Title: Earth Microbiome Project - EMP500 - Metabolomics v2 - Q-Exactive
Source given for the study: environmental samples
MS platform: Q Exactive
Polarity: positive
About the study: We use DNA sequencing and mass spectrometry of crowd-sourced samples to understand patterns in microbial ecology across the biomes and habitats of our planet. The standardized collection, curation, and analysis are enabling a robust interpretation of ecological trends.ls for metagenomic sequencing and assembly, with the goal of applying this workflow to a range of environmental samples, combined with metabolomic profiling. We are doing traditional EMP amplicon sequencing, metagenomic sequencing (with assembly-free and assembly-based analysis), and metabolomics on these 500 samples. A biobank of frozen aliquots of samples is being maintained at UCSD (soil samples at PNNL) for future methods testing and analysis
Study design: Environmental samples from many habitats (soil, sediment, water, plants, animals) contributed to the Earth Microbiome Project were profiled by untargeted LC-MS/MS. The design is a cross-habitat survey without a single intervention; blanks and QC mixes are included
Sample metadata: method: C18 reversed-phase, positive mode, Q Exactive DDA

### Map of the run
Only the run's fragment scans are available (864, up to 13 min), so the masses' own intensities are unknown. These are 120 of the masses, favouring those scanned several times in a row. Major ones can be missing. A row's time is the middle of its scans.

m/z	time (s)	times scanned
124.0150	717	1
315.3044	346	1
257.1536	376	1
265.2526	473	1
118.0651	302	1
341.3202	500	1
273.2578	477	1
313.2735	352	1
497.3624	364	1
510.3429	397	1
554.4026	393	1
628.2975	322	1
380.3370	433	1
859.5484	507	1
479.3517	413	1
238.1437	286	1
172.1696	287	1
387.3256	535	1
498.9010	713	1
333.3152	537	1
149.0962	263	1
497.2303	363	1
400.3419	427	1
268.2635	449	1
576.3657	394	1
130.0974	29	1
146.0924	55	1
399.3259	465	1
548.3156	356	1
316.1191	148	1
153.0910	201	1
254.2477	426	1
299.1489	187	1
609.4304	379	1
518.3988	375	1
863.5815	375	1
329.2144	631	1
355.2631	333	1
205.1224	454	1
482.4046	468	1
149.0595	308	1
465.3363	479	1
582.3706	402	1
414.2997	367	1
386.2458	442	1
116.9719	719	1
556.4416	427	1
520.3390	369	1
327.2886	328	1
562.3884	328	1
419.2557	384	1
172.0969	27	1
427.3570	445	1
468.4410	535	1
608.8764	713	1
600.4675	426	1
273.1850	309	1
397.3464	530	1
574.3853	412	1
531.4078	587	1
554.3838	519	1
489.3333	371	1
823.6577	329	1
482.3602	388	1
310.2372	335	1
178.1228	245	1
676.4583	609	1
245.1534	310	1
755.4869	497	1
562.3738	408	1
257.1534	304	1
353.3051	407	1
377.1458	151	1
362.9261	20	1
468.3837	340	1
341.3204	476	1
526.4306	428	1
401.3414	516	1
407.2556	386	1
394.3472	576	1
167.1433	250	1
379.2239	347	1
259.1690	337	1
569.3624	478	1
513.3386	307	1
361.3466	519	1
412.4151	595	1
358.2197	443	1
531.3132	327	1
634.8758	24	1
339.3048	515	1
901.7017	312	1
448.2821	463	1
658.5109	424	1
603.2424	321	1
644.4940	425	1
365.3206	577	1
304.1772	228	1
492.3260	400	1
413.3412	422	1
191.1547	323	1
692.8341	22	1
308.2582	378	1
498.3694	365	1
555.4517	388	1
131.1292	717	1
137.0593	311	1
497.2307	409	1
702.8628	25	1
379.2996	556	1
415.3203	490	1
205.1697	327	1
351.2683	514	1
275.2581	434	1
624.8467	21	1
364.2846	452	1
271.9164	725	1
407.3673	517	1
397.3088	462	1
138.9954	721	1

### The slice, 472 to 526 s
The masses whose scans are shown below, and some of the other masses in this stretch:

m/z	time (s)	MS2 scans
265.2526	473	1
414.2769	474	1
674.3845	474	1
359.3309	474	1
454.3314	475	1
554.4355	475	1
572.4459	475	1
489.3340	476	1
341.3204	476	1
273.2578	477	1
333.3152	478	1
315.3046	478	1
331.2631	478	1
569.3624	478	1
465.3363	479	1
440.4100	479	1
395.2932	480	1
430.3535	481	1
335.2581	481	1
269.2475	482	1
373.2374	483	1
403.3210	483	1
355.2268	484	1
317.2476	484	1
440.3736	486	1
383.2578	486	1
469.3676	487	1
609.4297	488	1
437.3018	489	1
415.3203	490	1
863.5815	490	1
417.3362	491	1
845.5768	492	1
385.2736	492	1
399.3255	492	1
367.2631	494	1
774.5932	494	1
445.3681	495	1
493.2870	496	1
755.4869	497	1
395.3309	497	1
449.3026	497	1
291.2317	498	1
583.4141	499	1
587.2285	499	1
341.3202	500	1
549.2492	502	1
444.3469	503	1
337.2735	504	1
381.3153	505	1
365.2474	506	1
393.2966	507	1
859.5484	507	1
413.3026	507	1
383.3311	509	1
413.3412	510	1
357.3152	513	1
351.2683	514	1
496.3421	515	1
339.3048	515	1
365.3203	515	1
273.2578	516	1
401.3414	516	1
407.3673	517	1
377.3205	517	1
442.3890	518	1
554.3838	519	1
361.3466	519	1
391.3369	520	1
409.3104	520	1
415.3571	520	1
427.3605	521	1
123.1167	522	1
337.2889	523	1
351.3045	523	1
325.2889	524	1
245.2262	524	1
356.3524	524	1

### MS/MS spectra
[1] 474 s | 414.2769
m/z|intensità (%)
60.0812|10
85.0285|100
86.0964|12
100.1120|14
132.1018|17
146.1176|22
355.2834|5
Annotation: Best ion formula, uncertain: C24H41KNO2+. This ion alone may not settle the call.
Peaks:
m/z 146.1176 C7H16NO2+
m/z 132.1018 C6H14NO2+
m/z 100.1120 C6H14N+
m/z 86.0964 C5H12N+
m/z 85.0285 C4H5O2+
m/z 60.0812 C3H10N+

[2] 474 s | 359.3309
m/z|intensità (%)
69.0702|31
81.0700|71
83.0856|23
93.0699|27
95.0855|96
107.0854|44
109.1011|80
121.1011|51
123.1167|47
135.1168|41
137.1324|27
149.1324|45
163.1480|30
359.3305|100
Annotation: The ion is C25H43O+.
Peaks:
m/z 359.3305 C25H43O+ precursor
m/z 163.1480 C12H19+ loss of C13H24O
m/z 137.1324 C10H17+
m/z 109.1011 C8H13+
m/z 107.0854 C8H11+
m/z 95.0855 C7H11+
m/z 93.0699 C7H9+
m/z 83.0856 C6H11+
m/z 81.0700 C6H9+
m/z 69.0702 C5H9+

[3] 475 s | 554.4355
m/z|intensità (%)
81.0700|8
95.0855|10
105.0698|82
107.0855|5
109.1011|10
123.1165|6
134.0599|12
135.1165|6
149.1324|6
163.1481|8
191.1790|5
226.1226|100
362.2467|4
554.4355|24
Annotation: Tentative formulas, best first: C39H56NO+ 0.82. Assuming C39H56NO+: peaks explained: 362.2467 C25H32NO+, 226.1226 C15H16NO+, 191.1790 C14H23+, 163.1481 C12H19+, 134.0599 C8H8NO+, 109.1011 C8H13+, 107.0855 C8H11+, 105.0698 C8H9+, 95.0855 C7H11+, 81.0700 C6H9+.

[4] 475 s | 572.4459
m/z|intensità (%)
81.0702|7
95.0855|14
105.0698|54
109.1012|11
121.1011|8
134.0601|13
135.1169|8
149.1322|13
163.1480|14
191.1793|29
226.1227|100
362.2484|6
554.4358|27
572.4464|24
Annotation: Precursor ion composition C39H58NO2+; no structure assigned.
Peaks:
m/z 572.4464 C39H58NO2+ precursor
m/z 554.4358 C39H56NO+ loss of H2O
m/z 362.2484 C25H32NO+
m/z 226.1227 C15H16NO+
m/z 191.1793 C14H23+
m/z 163.1480 C12H19+
m/z 134.0601 C8H8NO+
m/z 109.1012 C8H13+
m/z 105.0698 C8H9+
m/z 95.0855 C7H11+
m/z 81.0702 C6H9+

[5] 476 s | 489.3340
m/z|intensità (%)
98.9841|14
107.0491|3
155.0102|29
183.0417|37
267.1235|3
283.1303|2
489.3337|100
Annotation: Tentative formulas, best first: C26H50O6P+ 0.74. The first would be C26H49O6P as [M+H]+. Assuming C26H50O6P+: fragment formulas: 283.1303 C11H24O6P+, 183.0417 C5H12O5P+, 155.0102 C3H8O5P+, 107.0491 C7H7O+, 98.9841 H4O4P+.

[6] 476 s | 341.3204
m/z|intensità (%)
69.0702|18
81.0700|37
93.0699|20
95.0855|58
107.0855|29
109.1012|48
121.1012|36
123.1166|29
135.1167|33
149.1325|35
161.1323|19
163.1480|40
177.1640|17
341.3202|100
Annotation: The ion is C25H41+.
Peaks:
m/z 341.3202 C25H41+ precursor
m/z 177.1640 C13H21+ loss of C12H20
m/z 163.1480 C12H19+ loss of C13H22
m/z 161.1323 C12H17+ loss of C13H24
m/z 109.1012 C8H13+
m/z 107.0855 C8H11+
m/z 95.0855 C7H11+
m/z 93.0699 C7H9+
m/z 81.0700 C6H9+
m/z 69.0702 C5H9+

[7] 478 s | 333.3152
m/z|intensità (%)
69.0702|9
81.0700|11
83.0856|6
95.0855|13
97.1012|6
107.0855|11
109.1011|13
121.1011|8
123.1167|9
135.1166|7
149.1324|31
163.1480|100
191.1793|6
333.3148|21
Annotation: The ion is C23H41O+. Class: Prenol lipids.
Peaks:
m/z 333.3148 C23H41O+ precursor
m/z 191.1793 C14H23+ loss of C9H18O
m/z 163.1480 C12H19+ loss of C11H22O
m/z 109.1011 C8H13+
m/z 107.0855 C8H11+
m/z 97.1012 C7H13+
m/z 95.0855 C7H11+
m/z 83.0856 C6H11+
m/z 81.0700 C6H9+
m/z 69.0702 C5H9+

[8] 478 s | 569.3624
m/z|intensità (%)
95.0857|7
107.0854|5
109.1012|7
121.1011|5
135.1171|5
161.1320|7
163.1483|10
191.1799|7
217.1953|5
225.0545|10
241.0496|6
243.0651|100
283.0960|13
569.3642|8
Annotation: Tentative formulas, best first: C38H49O4+ 0.73. The first would be C38H48O4 as [M+H]+. Assuming C38H49O4+: assigned ions: 283.0960 C17H15O4+, 243.0651 C14H11O4+, 241.0496 C14H9O4+, 225.0545 C14H9O3+, 217.1953 C16H25+, 191.1799 C14H23+, 163.1483 C12H19+, 161.1320 C12H17+, 109.1012 C8H13+, 107.0854 C8H11+, 95.0857 C7H11+.

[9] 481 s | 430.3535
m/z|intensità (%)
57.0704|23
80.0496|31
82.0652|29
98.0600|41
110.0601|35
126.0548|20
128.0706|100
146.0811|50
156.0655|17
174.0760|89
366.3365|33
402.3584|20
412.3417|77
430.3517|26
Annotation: C24H48NO5+; most likely C24H47NO5 as [M+H]+. No structure assigned.
Peaks:
m/z 430.3517 C24H48NO5+ precursor
m/z 412.3417 C24H46NO4+ loss of H2O
m/z 402.3584 C23H48NO4+ loss of CO
m/z 366.3365 C23H44NO2+ loss of CH2O2 + H2O
m/z 174.0760 C7H12NO4+
m/z 156.0655 C7H10NO3+
m/z 146.0811 C6H12NO3+
m/z 128.0706 C6H10NO2+
m/z 126.0548 C6H8NO2+
m/z 110.0601 C6H8NO+
m/z 98.0600 C5H8NO+
m/z 82.0652 C5H8N+
m/z 80.0496 C5H6N+
m/z 57.0704 C4H9+

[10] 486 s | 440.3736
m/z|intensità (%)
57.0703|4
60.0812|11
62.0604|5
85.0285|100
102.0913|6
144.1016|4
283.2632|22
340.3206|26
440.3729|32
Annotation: Level 3: CAR 19:1 | C26H49NO4 | [M+H]+.
Peaks:
m/z 440.3729 C26H50NO4+ precursor
m/z 340.3206 C21H42NO2+ loss of C5H8O2
m/z 283.2632 C18H35O2+ loss of C8H15NO2
m/z 144.1016 C7H14NO2+
m/z 102.0913 C5H12NO+
m/z 85.0285 C4H5O2+
m/z 62.0604 C2H8NO+
m/z 60.0812 C3H10N+
m/z 57.0703 C4H9+

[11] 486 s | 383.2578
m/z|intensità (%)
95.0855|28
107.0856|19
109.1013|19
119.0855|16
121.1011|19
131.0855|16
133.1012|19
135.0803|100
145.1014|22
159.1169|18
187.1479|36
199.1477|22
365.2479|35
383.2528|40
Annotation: The ion is C25H35O3+.
Peaks:
m/z 365.2479 C25H33O2+ loss of H2O
m/z 199.1477 C15H19+ loss of C10H16O3
m/z 187.1479 C14H19+ loss of C11H16O3
m/z 159.1169 C12H15+
m/z 145.1014 C11H13+
m/z 135.0803 C9H11O+
m/z 133.1012 C10H13+
m/z 131.0855 C10H11+
m/z 119.0855 C9H11+
m/z 109.1013 C8H13+
m/z 107.0856 C8H11+
m/z 95.0855 C7H11+

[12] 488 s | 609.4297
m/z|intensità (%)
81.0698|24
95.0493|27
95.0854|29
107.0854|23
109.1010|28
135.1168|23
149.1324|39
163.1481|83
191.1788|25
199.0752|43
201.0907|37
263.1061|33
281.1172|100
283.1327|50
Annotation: Tentative formulas, best first: C42H57O3+ 0.74. The first would be C42H56O3 as [M+H]+. Assuming C42H57O3+: assigned ions: 283.1327 C18H19O3+, 281.1172 C18H17O3+, 263.1061 C18H15O2+, 201.0907 C13H13O2+, 199.0752 C13H11O2+, 191.1788 C14H23+, 163.1481 C12H19+, 109.1010 C8H13+, 107.0854 C8H11+, 95.0854 C7H11+, 95.0493 C6H7O+, 81.0698 C6H9+.

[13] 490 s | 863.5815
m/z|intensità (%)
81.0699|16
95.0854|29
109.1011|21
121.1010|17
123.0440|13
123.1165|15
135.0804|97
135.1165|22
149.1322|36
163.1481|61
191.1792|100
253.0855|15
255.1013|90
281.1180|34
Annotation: Small ions: 163.1481 C12H19+, 135.0804 C9H11O+, 123.0440 C7H7O2+, 109.1011 C8H13+, 95.0854 C7H11+, 81.0699 C6H9+.

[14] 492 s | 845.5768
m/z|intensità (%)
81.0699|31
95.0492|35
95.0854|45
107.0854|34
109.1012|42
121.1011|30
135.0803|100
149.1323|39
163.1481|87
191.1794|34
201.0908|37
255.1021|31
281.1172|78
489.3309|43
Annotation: Small ions: 163.1481 C12H19+, 135.0803 C9H11O+, 109.1012 C8H13+, 107.0854 C8H11+, 95.0854 C7H11+, 95.0492 C6H7O+, 81.0699 C6H9+.

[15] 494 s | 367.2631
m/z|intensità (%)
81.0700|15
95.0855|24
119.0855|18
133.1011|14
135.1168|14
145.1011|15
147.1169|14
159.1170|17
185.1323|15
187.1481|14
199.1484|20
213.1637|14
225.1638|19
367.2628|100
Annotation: The ion is C25H35O2+. Class: Prenol lipids.
Peaks:
m/z 367.2628 C25H35O2+ precursor
m/z 225.1638 C17H21+ loss of C8H14O2
m/z 213.1637 C16H21+ loss of C9H14O2
m/z 199.1484 C15H19+ loss of C10H16O2
m/z 187.1481 C14H19+ loss of C11H16O2
m/z 185.1323 C14H17+ loss of C11H18O2
m/z 159.1170 C12H15+
m/z 147.1169 C11H15+
m/z 145.1011 C11H13+
m/z 133.1011 C10H13+
m/z 119.0855 C9H11+
m/z 95.0855 C7H11+
m/z 81.0700 C6H9+

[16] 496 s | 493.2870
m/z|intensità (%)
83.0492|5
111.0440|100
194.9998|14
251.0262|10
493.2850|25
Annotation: Small ions: 111.0440 C6H7O2+, 83.0492 C5H7O+. Tentative formulas, best first: C21H41N4O9+ 0.20.

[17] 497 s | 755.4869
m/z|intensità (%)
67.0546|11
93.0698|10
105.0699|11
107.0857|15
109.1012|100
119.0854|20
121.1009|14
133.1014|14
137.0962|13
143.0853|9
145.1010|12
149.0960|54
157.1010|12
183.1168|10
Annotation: Best ion formula, uncertain: C48H67O7+. Class: Prenol lipids.
Peaks:
m/z 183.1168 C14H15+
m/z 157.1010 C12H13+
m/z 149.0960 C10H13O+
m/z 145.1010 C11H13+
m/z 143.0853 C11H11+
m/z 137.0962 C9H13O+
m/z 133.1014 C10H13+
m/z 119.0854 C9H11+
m/z 109.1012 C8H13+
m/z 107.0857 C8H11+
m/z 105.0699 C8H9+
m/z 93.0698 C7H9+
m/z 67.0546 C5H7+

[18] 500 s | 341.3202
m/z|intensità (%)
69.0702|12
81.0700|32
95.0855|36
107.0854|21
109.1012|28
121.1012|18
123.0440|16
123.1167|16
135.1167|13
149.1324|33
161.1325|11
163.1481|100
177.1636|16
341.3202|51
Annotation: The ion is C25H41+.
Peaks:
m/z 341.3202 C25H41+ precursor
m/z 177.1636 C13H21+ loss of C12H20
m/z 163.1481 C12H19+ loss of C13H22
m/z 161.1325 C12H17+ loss of C13H24
m/z 109.1012 C8H13+
m/z 107.0854 C8H11+
m/z 95.0855 C7H11+
m/z 81.0700 C6H9+
m/z 69.0702 C5H9+

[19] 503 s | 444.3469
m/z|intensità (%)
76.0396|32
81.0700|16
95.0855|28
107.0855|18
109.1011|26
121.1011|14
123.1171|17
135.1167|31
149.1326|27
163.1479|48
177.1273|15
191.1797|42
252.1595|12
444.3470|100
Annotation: Best ion formula, uncertain: C28H46NO3+.
Candidates for C28H47NO4 [M+H-H2O]+, with the chance of each:
CCC1C(O)C2C3CCC(C(C)CCC(=O)NCC(=O)O)C3(C)CCC2C2(C)CCCCC12 (in silico): 8%
CCC1CC2C3CCC(C(C)CCC(=O)NCC(=O)O)C3(C)CCC2C2(C)CCC(O)CC12: 6%
other: 86%
Peaks:
m/z 444.3470 C28H46NO3+ precursor
m/z 252.1595 C14H22NO3+ loss of C14H24
m/z 191.1797 C14H23+
m/z 177.1273 C12H17O+
m/z 163.1479 C12H19+
m/z 109.1011 C8H13+
m/z 107.0855 C8H11+
m/z 95.0855 C7H11+
m/z 81.0700 C6H9+
m/z 76.0396 C2H6NO2+

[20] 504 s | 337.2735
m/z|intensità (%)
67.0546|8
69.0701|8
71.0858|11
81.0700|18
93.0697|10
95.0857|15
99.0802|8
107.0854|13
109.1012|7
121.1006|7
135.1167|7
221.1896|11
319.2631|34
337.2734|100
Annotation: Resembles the [M+H-H2O]+ spectrum of FA 18:2;O (m/z 279.2319); the precursor differs by +C3H6O. (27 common, 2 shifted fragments) Ion formula C21H37O3+. The formula is firmer than the structure.
Peaks:
m/z 337.2734 C21H37O3+ precursor
m/z 319.2631 C21H35O2+ loss of H2O
m/z 221.1896 C15H25O+ loss of C6H12O2
m/z 109.1012 C8H13+
m/z 107.0854 C8H11+
m/z 99.0802 C6H11O+
m/z 95.0857 C7H11+
m/z 93.0697 C7H9+
m/z 81.0700 C6H9+
m/z 71.0858 C5H11+
m/z 69.0701 C5H9+
m/z 67.0546 C5H7+

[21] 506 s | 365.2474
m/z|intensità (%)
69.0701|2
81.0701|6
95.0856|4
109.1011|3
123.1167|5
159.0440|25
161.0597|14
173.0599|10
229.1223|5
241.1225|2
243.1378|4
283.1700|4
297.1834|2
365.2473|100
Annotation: C25H33O2+; most likely C25H32O2 as [M+H]+. No structure assigned. Class: Prenol lipids.
Peaks:
m/z 365.2473 C25H33O2+ precursor
m/z 283.1700 C19H23O2+ loss of C6H10
m/z 243.1378 C16H19O2+ loss of C9H14
m/z 241.1225 C16H17O2+ loss of C9H16
m/z 229.1223 C15H17O2+ loss of C10H16
m/z 173.0599 C11H9O2+ loss of C14H24
m/z 161.0597 C10H9O2+
m/z 159.0440 C10H7O2+
m/z 109.1011 C8H13+
m/z 95.0856 C7H11+
m/z 81.0701 C6H9+
m/z 69.0701 C5H9+

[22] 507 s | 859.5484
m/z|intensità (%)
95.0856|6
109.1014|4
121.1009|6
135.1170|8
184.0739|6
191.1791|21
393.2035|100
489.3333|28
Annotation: Small ions: 95.0856 C7H11+.

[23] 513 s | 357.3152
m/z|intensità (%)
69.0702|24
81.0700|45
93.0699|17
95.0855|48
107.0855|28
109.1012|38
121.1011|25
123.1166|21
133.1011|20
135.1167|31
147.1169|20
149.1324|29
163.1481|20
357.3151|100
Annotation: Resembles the [M+H-H2O]+ spectrum of FA 20:3 (m/z 289.2526); the precursor differs by +C5H8. (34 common, 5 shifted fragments) Ion formula C25H41O+. The scaffold is a hypothesis.
Peaks:
m/z 357.3151 C25H41O+ precursor
m/z 163.1481 C12H19+ loss of C13H22O
m/z 147.1169 C11H15+
m/z 133.1011 C10H13+
m/z 109.1012 C8H13+
m/z 107.0855 C8H11+
m/z 95.0855 C7H11+
m/z 93.0699 C7H9+
m/z 81.0700 C6H9+
m/z 69.0702 C5H9+

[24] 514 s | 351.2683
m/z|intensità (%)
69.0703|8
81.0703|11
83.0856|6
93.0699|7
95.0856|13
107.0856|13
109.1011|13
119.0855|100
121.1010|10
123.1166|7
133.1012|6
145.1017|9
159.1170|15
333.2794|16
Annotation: Best ion formula, uncertain: C25H35O+.
Peaks:
m/z 159.1170 C12H15+ loss of C13H20O
m/z 145.1017 C11H13+
m/z 133.1012 C10H13+
m/z 119.0855 C9H11+
m/z 109.1011 C8H13+
m/z 107.0856 C8H11+
m/z 95.0856 C7H11+
m/z 93.0699 C7H9+
m/z 83.0856 C6H11+
m/z 81.0703 C6H9+
m/z 69.0703 C5H9+

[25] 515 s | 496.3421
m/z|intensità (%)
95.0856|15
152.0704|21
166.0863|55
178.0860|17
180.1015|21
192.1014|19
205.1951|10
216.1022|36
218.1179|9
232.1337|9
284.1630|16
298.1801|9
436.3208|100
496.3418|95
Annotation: The ion is C31H46NO4+.
Peaks:
m/z 496.3418 C31H46NO4+ precursor
m/z 436.3208 C29H42NO2+ loss of C2H4O2
m/z 298.1801 C19H24NO2+ loss of C12H22O2
m/z 232.1337 C14H18NO2+
m/z 218.1179 C13H16NO2+
m/z 216.1022 C13H14NO2+
m/z 205.1951 C15H25+
m/z 192.1014 C11H14NO2+
m/z 180.1015 C10H14NO2+
m/z 178.0860 C10H12NO2+
m/z 166.0863 C9H12NO2+
m/z 152.0704 C8H10NO2+
m/z 95.0856 C7H11+

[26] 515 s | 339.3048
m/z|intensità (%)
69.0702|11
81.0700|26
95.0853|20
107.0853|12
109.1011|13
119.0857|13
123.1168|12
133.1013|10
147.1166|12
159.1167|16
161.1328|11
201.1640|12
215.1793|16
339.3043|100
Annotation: Best ion formula, uncertain: C25H39+.
Candidates for C25H42O2 [M+H-2H2O]+, with the chance of each:
CC(=CCCC(C)C1CCC2(C)CC3(O)C(C)CCC3C(C)=CCC12)CO: 11%
CC(=CCCC(C)C1(O)CCC(C)=CCC=C(C)CCC=C(C)CC1)CO: 4%
other: 85%
Peaks:
m/z 339.3043 C25H39+ precursor
m/z 215.1793 C16H23+ loss of C9H16
m/z 201.1640 C15H21+ loss of C10H18
m/z 161.1328 C12H17+ loss of C13H22
m/z 159.1167 C12H15+ loss of C13H24
m/z 147.1166 C11H15+ loss of C14H24
m/z 133.1013 C10H13+
m/z 119.0857 C9H11+
m/z 109.1011 C8H13+
m/z 107.0853 C8H11+
m/z 95.0853 C7H11+
m/z 81.0700 C6H9+
m/z 69.0702 C5H9+

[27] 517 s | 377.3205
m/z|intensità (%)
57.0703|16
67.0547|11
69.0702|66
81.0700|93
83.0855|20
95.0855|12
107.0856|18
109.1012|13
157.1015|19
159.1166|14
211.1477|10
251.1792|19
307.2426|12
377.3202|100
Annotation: The ion is C28H41+. Class: Steroids and steroid derivatives.
Candidates for C28H44O2 [M+H-2H2O]+, with the chance of each:
CC(C)C(C)C=CC(C)(O)C1CCC2C3=CC=C4CC(O)CCC4(C)C3CCC21C: 7%
5,6-Epoxyergosterol, CC(C)C(C)C=CC(C)C1CCC2C3=CC4OC45CC(O)CCC5(C)C3CCC21C: 3%
other: 90%
Peaks:
m/z 377.3202 C28H41+ precursor
m/z 307.2426 C23H31+ loss of C5H10
m/z 251.1792 C19H23+ loss of C9H18
m/z 211.1477 C16H19+ loss of C12H22
m/z 159.1166 C12H15+
m/z 157.1015 C12H13+
m/z 109.1012 C8H13+
m/z 107.0856 C8H11+
m/z 95.0855 C7H11+
m/z 83.0855 C6H11+
m/z 81.0700 C6H9+
m/z 69.0702 C5H9+
m/z 67.0547 C5H7+
m/z 57.0703 C4H9+

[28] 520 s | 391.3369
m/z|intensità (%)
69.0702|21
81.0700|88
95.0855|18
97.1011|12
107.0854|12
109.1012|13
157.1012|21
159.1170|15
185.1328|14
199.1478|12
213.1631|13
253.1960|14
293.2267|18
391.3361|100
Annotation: The ion is C29H43+. Class: Steroids and steroid derivatives.
Peaks:
m/z 391.3361 C29H43+ precursor
m/z 293.2267 C22H29+ loss of C7H14
m/z 213.1631 C16H21+ loss of C13H22
m/z 199.1478 C15H19+ loss of C14H24
m/z 185.1328 C14H17+
m/z 159.1170 C12H15+
m/z 157.1012 C12H13+
m/z 109.1012 C8H13+
m/z 107.0854 C8H11+
m/z 97.1011 C7H13+
m/z 95.0855 C7H11+
m/z 81.0700 C6H9+
m/z 69.0702 C5H9+

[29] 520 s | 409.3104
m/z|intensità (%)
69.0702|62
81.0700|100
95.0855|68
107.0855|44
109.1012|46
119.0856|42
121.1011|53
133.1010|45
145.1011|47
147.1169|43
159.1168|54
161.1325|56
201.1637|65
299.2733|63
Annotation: The ion is C28H41O2+.
Peaks:
m/z 299.2733 C22H35+ loss of C6H6O2
m/z 201.1637 C15H21+
m/z 161.1325 C12H17+
m/z 159.1168 C12H15+
m/z 147.1169 C11H15+
m/z 145.1011 C11H13+
m/z 133.1010 C10H13+
m/z 119.0856 C9H11+
m/z 109.1012 C8H13+
m/z 107.0855 C8H11+
m/z 95.0855 C7H11+
m/z 81.0700 C6H9+
m/z 69.0702 C5H9+

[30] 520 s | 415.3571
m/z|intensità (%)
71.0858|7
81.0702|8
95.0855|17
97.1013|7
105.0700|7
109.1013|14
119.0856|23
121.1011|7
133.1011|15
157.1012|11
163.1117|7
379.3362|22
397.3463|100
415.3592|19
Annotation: C28H47O2+; most likely C28H46O2 as [M+H]+. No structure assigned.
Peaks:
m/z 415.3592 C28H47O2+ precursor
m/z 397.3463 C28H45O+ loss of H2O
m/z 379.3362 C28H43+ loss of 2 H2O
m/z 163.1117 C11H15O+
m/z 157.1012 C12H13+
m/z 133.1011 C10H13+
m/z 119.0856 C9H11+
m/z 109.1013 C8H13+
m/z 105.0700 C8H9+
m/z 97.1013 C7H13+
m/z 95.0855 C7H11+
m/z 81.0702 C6H9+
m/z 71.0858 C5H11+

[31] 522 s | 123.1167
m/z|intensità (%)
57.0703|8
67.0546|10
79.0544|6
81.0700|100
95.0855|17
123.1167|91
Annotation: The ion is C9H15+.
Peaks:
m/z 95.0855 C7H11+ loss of C2H4
m/z 81.0700 C6H9+ loss of C3H6
m/z 79.0544 C6H7+ loss of C3H8
m/z 67.0546 C5H7+ loss of C4H8
m/z 57.0703 C4H9+ loss of C5H6

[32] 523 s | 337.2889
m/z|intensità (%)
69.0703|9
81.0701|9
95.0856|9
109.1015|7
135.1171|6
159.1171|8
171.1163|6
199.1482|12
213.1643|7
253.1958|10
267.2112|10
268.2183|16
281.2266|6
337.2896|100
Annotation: Best ion formula, uncertain: C25H37+.
Peaks:
m/z 337.2896 C25H37+ precursor
m/z 281.2266 C21H29+ loss of C4H8
m/z 268.2183 C20H28+•
m/z 267.2112 C20H27+ loss of C5H10
m/z 253.1958 C19H25+ loss of C6H12
m/z 213.1643 C16H21+ loss of C9H16
m/z 199.1482 C15H19+ loss of C10H18
m/z 171.1163 C13H15+ loss of C12H22
m/z 159.1171 C12H15+ loss of C13H22
m/z 109.1015 C8H13+
m/z 95.0856 C7H11+
m/z 81.0701 C6H9+
m/z 69.0703 C5H9+

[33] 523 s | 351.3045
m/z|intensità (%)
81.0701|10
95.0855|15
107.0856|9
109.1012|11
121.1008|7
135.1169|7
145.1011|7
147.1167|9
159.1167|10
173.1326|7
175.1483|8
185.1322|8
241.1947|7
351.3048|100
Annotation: Best ion formula, uncertain: C26H39+.
Peaks:
m/z 351.3048 C26H39+ precursor
m/z 241.1947 C18H25+ loss of C8H14
m/z 185.1322 C14H17+ loss of C12H22
m/z 175.1483 C13H19+ loss of C13H20
m/z 173.1326 C13H17+ loss of C13H22
m/z 159.1167 C12H15+ loss of C14H24
m/z 147.1167 C11H15+
m/z 145.1011 C11H13+
m/z 109.1012 C8H13+
m/z 107.0856 C8H11+
m/z 95.0855 C7H11+
m/z 81.0701 C6H9+

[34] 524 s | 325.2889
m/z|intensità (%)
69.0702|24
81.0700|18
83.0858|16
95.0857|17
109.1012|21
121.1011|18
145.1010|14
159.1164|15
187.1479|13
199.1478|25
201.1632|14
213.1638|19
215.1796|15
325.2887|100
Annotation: Best ion formula, uncertain: C24H37+.
Peaks:
m/z 325.2887 C24H37+ precursor
m/z 215.1796 C16H23+ loss of C8H14
m/z 213.1638 C16H21+ loss of C8H16
m/z 201.1632 C15H21+ loss of C9H16
m/z 199.1478 C15H19+ loss of C9H18
m/z 187.1479 C14H19+ loss of C10H18
m/z 159.1164 C12H15+ loss of C12H22
m/z 145.1010 C11H13+ loss of C13H24
m/z 109.1012 C8H13+
m/z 95.0857 C7H11+
m/z 83.0858 C6H11+
m/z 81.0700 C6H9+
m/z 69.0702 C5H9+

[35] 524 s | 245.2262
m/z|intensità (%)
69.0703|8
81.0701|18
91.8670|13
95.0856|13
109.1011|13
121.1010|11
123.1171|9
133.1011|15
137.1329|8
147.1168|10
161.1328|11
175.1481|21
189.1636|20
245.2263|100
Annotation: The ion is C18H29+.
Peaks:
m/z 245.2263 C18H29+ precursor
m/z 189.1636 C14H21+ loss of C4H8
m/z 175.1481 C13H19+ loss of C5H10
m/z 161.1328 C12H17+ loss of C6H12
m/z 147.1168 C11H15+ loss of C7H14
m/z 137.1329 C10H17+ loss of C8H12
m/z 133.1011 C10H13+ loss of C8H16
m/z 109.1011 C8H13+ loss of C10H16
m/z 95.0856 C7H11+ loss of C11H18
m/z 81.0701 C6H9+ loss of C12H20
m/z 69.0703 C5H9+ loss of C13H20

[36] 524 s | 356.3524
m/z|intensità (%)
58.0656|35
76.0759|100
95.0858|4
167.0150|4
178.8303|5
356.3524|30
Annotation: The ion is C22H46NO2+.
Candidates for C22H45NO2 [M+H]+, with the chance of each:
N-(2-hydroxypropyl)nonadecanamide, CCCCCCCCCCCCCCCCCCC(=O)NCC(C)O: 13%
N-(3-hydroxypropyl)nonadecanamide, CCCCCCCCCCCCCCCCCCC(=O)NCCCO: 7%
other: 80%
Peaks:
m/z 356.3524 C22H46NO2+ precursor
m/z 95.0858 C7H11+
m/z 76.0759 C3H10NO+
m/z 58.0656 C3H8N+

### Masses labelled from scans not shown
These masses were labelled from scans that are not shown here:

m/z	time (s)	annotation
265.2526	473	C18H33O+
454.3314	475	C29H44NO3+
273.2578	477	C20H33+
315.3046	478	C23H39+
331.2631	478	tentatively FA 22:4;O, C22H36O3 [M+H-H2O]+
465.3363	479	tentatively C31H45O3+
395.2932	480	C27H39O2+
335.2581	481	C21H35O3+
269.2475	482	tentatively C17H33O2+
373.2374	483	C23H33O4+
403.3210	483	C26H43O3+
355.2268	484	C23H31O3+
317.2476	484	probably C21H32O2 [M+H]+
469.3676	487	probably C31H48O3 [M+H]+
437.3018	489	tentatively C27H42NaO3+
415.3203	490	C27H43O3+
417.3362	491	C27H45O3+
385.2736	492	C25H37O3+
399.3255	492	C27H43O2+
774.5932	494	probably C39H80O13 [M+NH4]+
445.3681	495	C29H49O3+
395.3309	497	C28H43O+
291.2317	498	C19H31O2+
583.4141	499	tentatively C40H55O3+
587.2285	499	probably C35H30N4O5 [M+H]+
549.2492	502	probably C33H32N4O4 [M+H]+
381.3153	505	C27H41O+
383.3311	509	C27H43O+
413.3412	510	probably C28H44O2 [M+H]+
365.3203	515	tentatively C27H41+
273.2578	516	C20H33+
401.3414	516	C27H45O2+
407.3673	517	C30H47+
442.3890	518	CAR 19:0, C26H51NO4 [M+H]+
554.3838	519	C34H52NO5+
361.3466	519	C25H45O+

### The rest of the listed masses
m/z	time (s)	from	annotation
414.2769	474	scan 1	tentatively C24H41KNO2+
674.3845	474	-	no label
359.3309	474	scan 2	C25H43O+
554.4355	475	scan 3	no label
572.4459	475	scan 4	C39H58NO2+
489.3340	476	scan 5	no label
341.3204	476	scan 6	C25H41+
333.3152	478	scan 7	C23H41O+
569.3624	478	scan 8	no label
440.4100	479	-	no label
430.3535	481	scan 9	probably C24H47NO5 [M+H]+
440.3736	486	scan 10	CAR 19:1, C26H49NO4 [M+H]+
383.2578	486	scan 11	C25H35O3+
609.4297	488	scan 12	no label
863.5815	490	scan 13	no label
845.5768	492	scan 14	no label
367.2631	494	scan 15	C25H35O2+
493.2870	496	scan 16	no label
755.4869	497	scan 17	tentatively C48H67O7+
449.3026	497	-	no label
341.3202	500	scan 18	C25H41+
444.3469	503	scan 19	tentatively C28H46NO3+
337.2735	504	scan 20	C21H37O3+
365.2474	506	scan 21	probably C25H32O2 [M+H]+
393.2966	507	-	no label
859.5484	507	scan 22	no label
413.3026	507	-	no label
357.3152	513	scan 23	C25H41O+
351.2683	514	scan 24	tentatively C25H35O+
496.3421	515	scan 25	C31H46NO4+
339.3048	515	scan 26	tentatively C25H39+
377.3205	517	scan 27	C28H41+
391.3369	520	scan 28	C29H43+
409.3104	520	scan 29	C28H41O2+
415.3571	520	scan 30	probably C28H46O2 [M+H]+
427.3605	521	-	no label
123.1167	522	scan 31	C9H15+
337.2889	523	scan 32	tentatively C25H37+
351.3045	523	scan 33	tentatively C26H39+
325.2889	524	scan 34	tentatively C24H37+
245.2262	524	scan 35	C18H29+
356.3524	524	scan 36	C22H46NO2+